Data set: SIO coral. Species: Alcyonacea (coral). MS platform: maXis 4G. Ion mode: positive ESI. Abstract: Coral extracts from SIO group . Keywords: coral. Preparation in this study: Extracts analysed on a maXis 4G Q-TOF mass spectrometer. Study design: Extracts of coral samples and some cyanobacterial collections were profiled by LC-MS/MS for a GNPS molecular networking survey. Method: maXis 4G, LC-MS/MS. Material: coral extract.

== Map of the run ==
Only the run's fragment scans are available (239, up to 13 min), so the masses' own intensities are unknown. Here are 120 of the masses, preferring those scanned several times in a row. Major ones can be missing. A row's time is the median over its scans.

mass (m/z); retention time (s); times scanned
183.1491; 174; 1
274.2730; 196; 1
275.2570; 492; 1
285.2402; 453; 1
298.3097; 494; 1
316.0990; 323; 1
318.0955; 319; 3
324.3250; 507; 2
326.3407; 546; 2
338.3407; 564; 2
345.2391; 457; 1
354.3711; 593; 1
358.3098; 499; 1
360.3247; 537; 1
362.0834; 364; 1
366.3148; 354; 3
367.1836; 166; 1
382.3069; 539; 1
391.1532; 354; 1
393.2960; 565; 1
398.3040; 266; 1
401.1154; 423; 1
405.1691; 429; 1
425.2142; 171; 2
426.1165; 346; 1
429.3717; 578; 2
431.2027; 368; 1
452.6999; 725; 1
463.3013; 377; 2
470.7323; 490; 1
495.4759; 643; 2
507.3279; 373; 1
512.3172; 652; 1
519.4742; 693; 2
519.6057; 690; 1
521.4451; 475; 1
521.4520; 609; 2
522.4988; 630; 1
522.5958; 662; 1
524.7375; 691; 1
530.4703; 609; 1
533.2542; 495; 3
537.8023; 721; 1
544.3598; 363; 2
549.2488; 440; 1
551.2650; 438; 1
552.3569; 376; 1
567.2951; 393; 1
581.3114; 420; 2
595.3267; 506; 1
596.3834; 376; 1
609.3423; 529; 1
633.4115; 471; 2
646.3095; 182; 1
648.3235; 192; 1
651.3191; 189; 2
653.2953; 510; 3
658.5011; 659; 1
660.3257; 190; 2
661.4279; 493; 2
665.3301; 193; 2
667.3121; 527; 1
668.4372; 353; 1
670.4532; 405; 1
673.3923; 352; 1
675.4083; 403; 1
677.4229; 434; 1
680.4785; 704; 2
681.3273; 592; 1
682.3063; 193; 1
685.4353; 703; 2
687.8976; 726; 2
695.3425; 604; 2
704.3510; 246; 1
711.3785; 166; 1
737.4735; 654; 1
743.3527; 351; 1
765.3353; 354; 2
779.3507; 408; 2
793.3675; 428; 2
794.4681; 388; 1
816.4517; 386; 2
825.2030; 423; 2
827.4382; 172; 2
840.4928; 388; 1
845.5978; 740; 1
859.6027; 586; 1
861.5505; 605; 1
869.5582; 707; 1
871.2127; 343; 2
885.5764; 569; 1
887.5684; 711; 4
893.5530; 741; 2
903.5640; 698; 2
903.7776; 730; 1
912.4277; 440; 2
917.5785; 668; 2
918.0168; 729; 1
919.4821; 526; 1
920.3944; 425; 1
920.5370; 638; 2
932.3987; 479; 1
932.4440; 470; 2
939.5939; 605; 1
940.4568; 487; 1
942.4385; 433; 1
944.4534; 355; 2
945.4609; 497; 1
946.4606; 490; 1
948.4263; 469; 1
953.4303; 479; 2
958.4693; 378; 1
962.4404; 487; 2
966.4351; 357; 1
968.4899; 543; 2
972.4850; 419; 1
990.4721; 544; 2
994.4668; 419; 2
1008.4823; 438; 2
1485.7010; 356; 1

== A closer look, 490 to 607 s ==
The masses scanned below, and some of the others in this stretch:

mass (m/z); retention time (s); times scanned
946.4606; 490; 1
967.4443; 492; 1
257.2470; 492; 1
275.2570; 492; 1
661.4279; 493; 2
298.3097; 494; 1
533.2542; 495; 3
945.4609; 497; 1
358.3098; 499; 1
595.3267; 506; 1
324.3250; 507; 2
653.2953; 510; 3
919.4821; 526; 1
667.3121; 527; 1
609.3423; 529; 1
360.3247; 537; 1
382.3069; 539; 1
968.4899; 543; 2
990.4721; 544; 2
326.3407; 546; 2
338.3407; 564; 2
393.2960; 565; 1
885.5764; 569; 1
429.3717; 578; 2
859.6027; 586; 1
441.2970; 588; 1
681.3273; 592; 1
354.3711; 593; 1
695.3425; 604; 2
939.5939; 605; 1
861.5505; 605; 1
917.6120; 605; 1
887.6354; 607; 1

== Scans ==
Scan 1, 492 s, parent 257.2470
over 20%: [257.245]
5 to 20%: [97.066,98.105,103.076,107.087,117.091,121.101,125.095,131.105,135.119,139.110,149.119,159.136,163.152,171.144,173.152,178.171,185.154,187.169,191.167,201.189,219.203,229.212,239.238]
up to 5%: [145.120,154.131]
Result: Likely formula C16H32O2 ([M+H]+, ion C16H33O2+).

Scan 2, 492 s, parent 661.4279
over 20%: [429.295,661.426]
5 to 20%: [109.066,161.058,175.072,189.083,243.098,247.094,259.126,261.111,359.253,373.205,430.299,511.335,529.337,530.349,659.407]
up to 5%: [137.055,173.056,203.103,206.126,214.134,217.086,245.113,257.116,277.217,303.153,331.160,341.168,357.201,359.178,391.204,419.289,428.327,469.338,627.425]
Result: No annotation.

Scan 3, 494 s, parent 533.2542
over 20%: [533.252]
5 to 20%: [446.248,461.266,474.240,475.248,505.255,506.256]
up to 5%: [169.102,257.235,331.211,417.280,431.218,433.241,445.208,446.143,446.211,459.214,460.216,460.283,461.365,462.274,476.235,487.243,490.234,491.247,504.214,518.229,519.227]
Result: Ion formula probably C33H33N4O3+. This scan alone may not settle the call.

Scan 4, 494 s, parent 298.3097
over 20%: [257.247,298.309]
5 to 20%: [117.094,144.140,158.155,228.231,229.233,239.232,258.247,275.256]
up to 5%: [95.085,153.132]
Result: Composition C19H40NO+; not identified further. This scan alone may not settle the call.

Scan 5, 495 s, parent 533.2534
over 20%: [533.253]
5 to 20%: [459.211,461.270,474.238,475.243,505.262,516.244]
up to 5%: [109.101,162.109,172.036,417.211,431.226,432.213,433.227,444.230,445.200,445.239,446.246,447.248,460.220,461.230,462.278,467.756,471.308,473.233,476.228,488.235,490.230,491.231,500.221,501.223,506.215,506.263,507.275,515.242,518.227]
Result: Ion formula probably C33H33N4O3+. This scan alone may not settle the call.

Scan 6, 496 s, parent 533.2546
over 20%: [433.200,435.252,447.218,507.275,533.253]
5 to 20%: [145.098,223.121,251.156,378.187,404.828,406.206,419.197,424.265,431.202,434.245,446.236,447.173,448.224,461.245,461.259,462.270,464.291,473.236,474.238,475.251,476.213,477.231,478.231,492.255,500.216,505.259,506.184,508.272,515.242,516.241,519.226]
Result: Ion formula probably C33H33N4O3+. This scan alone may not settle the call.

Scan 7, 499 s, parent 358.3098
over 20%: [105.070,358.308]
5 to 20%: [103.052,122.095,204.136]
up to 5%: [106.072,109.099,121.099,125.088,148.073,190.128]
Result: Composition C24H40NO+; not identified further. This scan alone may not settle the call. Confidence 0.92.
Peaks: 358.308: C24H40NO+ (precursor) | 105.070: C8H9+

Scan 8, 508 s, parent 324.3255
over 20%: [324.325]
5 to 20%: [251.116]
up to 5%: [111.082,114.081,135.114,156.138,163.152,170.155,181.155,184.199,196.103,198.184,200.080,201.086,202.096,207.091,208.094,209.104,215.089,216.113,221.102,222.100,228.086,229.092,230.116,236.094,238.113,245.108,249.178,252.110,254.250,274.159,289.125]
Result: Ion formula probably C21H42NO+. This scan alone may not settle the call.

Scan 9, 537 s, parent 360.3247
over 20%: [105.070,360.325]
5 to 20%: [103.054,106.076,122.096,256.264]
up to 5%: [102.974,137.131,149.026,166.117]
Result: [M+H]+ of C24H41NO; probably C16 0 N-Acyl 2-phenylethylamine, CCCCCCCCCCCCCCCC(=O)NCCc1ccccc1 or a near isomer. Confidence 0.78. Class: Fatty Acyls.
Peaks: 360.325: C24H42NO+ (precursor) | 256.264: C16H34NO+ | 137.131: C10H17+ | 122.096: C8H12N+ | 105.070: C8H9+ | 103.054: C8H7+

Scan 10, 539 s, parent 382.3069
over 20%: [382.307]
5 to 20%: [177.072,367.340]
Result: Appears at about the same time as scan 9, and together they fit one molecule, C24H41NO, as [M+H]+ there and [M+Na]+ here. So this ion is probably C24H41NNaO+.

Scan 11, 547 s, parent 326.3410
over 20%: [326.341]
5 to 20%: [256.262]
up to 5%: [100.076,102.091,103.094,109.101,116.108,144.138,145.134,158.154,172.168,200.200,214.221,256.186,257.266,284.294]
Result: [M+H]+ of C21H43NO; probably amylamine-C16:0, CCCCCCCCCCCCCCCC(=O)NCCCCC or a near isomer. This scan alone may not settle the call. Confidence 0.75.
Peaks: 326.341: C21H44NO+ (precursor) | 284.294: C18H38NO+ | 256.262: C16H34NO+ | 144.138: C8H18NO+ | 102.091: C5H12NO+
Chance of each structure for C21H43NO [M+H]+: 0.25 amylamine-C16:0, CCCCCCCCCCCCCCCC(=O)NCCCCC | 0.05 N-dodecylnonanamide, CCCCCCCCCCCCNC(=O)CCCCCCCC | 0.03 N-(3-methylbutyl)hexadecanamide, CCCCCCCCCCCCCCCC(=O)NCCC(C)C | 0.67 other

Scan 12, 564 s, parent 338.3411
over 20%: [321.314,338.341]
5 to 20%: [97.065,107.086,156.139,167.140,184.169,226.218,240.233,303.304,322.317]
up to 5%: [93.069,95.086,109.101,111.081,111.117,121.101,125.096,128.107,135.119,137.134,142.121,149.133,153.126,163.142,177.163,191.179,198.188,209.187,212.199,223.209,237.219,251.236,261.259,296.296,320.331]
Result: Tentatively the lipid FA 22:1 amide (C22H43NO, [M+H]+). Confidence 0.57.
Peaks: 338.341: C22H44NO+ (precursor) | 321.314: C22H41O+ | 320.331: C22H42N+ | 303.304: C22H39+ | 251.236: C17H31O+ | 240.233: C15H30NO+ | 212.199: C13H26NO+ | 184.169: C11H22NO+ | 177.163: C13H21+ | 153.126: C10H17O+ | 149.133: C11H17+ | 128.107: C7H14NO+ | 125.096: C8H13O+ | 121.101: C9H13+ | 111.117: C8H15+ | 109.101: C8H13+ | 107.086: C8H11+ | 97.065: C6H9O+ | 95.086: C7H11+ | 93.069: C7H9+

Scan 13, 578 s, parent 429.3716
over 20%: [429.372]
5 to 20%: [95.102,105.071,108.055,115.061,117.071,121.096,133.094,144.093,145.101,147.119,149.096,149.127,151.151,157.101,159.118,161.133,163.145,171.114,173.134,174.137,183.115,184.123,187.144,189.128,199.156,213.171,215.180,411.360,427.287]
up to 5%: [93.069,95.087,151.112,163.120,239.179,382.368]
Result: Ion formula probably C29H49O2+.

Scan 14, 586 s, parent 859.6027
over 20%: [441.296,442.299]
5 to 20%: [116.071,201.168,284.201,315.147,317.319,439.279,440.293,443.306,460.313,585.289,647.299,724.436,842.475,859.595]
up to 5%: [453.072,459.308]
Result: Ion formula probably C52H84NaO8+. This scan alone may not settle the call. Confidence 0.89.
Peaks: 859.595: C52H84NaO8+ (precursor) | 439.279: C26H40NaO4+ | 317.319: C23H41+

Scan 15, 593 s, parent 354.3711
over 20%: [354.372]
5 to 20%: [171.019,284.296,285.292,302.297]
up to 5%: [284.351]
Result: Composition C23H48NO+; not identified further. This scan alone may not settle the call.

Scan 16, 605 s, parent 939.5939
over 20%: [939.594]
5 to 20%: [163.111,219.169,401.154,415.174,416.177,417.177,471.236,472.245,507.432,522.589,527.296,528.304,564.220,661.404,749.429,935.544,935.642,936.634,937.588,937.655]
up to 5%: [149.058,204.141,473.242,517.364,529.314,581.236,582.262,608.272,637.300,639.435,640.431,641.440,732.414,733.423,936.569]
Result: Ion formula probably C56H84NaO10+. This scan alone may not settle the call. Confidence 0.82.
Peaks: 939.594: C56H84NaO10+ (precursor) | 733.423: C42H62NaO9+ | 637.300: C36H45O10+ | 473.242: C32H34NaO2+ | 472.245: C27H36O7+• | 415.174: C23H27O7+ | 163.111: C11H15O+ | 149.058: C7H10NaO2+

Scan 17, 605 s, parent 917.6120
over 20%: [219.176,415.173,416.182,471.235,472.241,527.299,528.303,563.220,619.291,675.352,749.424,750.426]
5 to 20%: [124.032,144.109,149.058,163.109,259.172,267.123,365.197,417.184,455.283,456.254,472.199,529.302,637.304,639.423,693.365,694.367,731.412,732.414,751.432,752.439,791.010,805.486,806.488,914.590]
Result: Tentatively CC(C)(C)c1cc(CCC(=O)OCC(CO)(COC(=O)CCc2cc(C(C)(C)C)c(O)c(C(C)(C)C)c2)COC(=O)CCc2cc(C(C)(C)C)c(O)c(C(C)(C)C)c2)cc(C(C)(C)C)c1O (C56H84O10, [M+H]+). Confidence 0.64.
Peaks: 805.486: C48H69O10+ | 749.424: C44H61O10+ | 731.412: C44H59O9+ | 694.367: C40H54O10+• | 693.365: C40H53O10+ | 675.352: C40H51O9+ | 639.423: C39H59O7+ | 619.291: C36H43O9+ | 527.299: C31H43O7+ | 471.235: C27H35O7+ | 455.283: C21H43O10+ | 416.182: C23H28O7+• | 415.173: C23H27O7+ | 267.123: C14H19O5+
Chance of each structure for C56H84O10 [M+H]+: 0.64 CC(C)(C)c1cc(CCC(=O)OCC(CO)(COC(=O)CCc2cc(C(C)(C)C)c(O)c(C(C)(C)C)c2)COC(=O)CCc2cc(C(C)(C)C)c(O)c(C(C)(C)C)c2)cc(C(C)(C)C)c1O | 0.36 other

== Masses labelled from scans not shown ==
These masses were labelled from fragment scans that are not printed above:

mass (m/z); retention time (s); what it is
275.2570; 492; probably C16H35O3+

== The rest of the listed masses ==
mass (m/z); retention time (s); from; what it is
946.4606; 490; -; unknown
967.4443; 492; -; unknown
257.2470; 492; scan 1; probably C16H32O2 [M+H]+
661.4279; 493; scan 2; unknown
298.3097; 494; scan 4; probably C19H40NO+
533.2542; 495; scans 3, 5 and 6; tentatively C33H33N4O3+
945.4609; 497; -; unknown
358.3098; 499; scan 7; probably C24H40NO+
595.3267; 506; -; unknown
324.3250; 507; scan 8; tentatively C21H42NO+
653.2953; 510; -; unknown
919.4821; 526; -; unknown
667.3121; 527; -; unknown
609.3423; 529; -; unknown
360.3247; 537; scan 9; likely C16 0 N-Acyl 2-phenylethylamine or an isomer, C24H41NO [M+H]+
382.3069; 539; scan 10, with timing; probably [M+Na]+ of the molecule that gives 360.3247 (likely C16 0 N-Acyl 2-phenylethylamine or an isomer)
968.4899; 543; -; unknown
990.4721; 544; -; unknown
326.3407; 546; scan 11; likely amylamine-C16:0 or an isomer, C21H43NO [M+H]+, usually a lab contaminant
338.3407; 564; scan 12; tentatively FA 22:1 amide, C22H43NO [M+H]+, usually a lab contaminant
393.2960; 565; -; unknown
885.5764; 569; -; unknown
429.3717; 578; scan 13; tentatively C29H49O2+
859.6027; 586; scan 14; tentatively C52H84NaO8+
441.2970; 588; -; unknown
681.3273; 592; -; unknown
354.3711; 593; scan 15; probably C23H48NO+
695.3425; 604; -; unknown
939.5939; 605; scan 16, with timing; probably [M+Na]+ of the molecule that gives 917.6120 (C56H84O10), usually a lab contaminant
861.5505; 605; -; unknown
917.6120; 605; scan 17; tentatively CC(C)(C)c1cc(CCC(=O)OCC(CO)(COC(=O)CCc2cc(C(C)(C)C)c(O)c(C(C)(C)C)c2)COC(=O)CCc2cc(C(C)(C)C)c(O)c(C(C)(C)C)c2)cc(C(C)(C)C)c1O, C56H84O10 [M+H]+, usually a lab contaminant
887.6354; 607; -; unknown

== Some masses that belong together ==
- At 537 s, 2 masses probably come from one molecule, likely C16 0 N-Acyl 2-phenylethylamine or an isomer (C24H41NO): 360.3247 [M+H]+ and 382.3069 [M+Na]+.
- At 605 s, 2 masses probably come from one molecule, tentatively CC(C)(C)c1cc(CCC(=O)OCC(CO)(COC(=O)CCc2cc(C(C)(C)C)c(O)c(C(C)(C)C)c2)COC(=O)CCc2cc(C(C)(C)C)c(O)c(C(C)(C)C)c2)cc(C(C)(C)C)c1O (C56H84O10), usually a lab contaminant: 917.6120 [M+H]+ and 939.5939 [M+Na]+.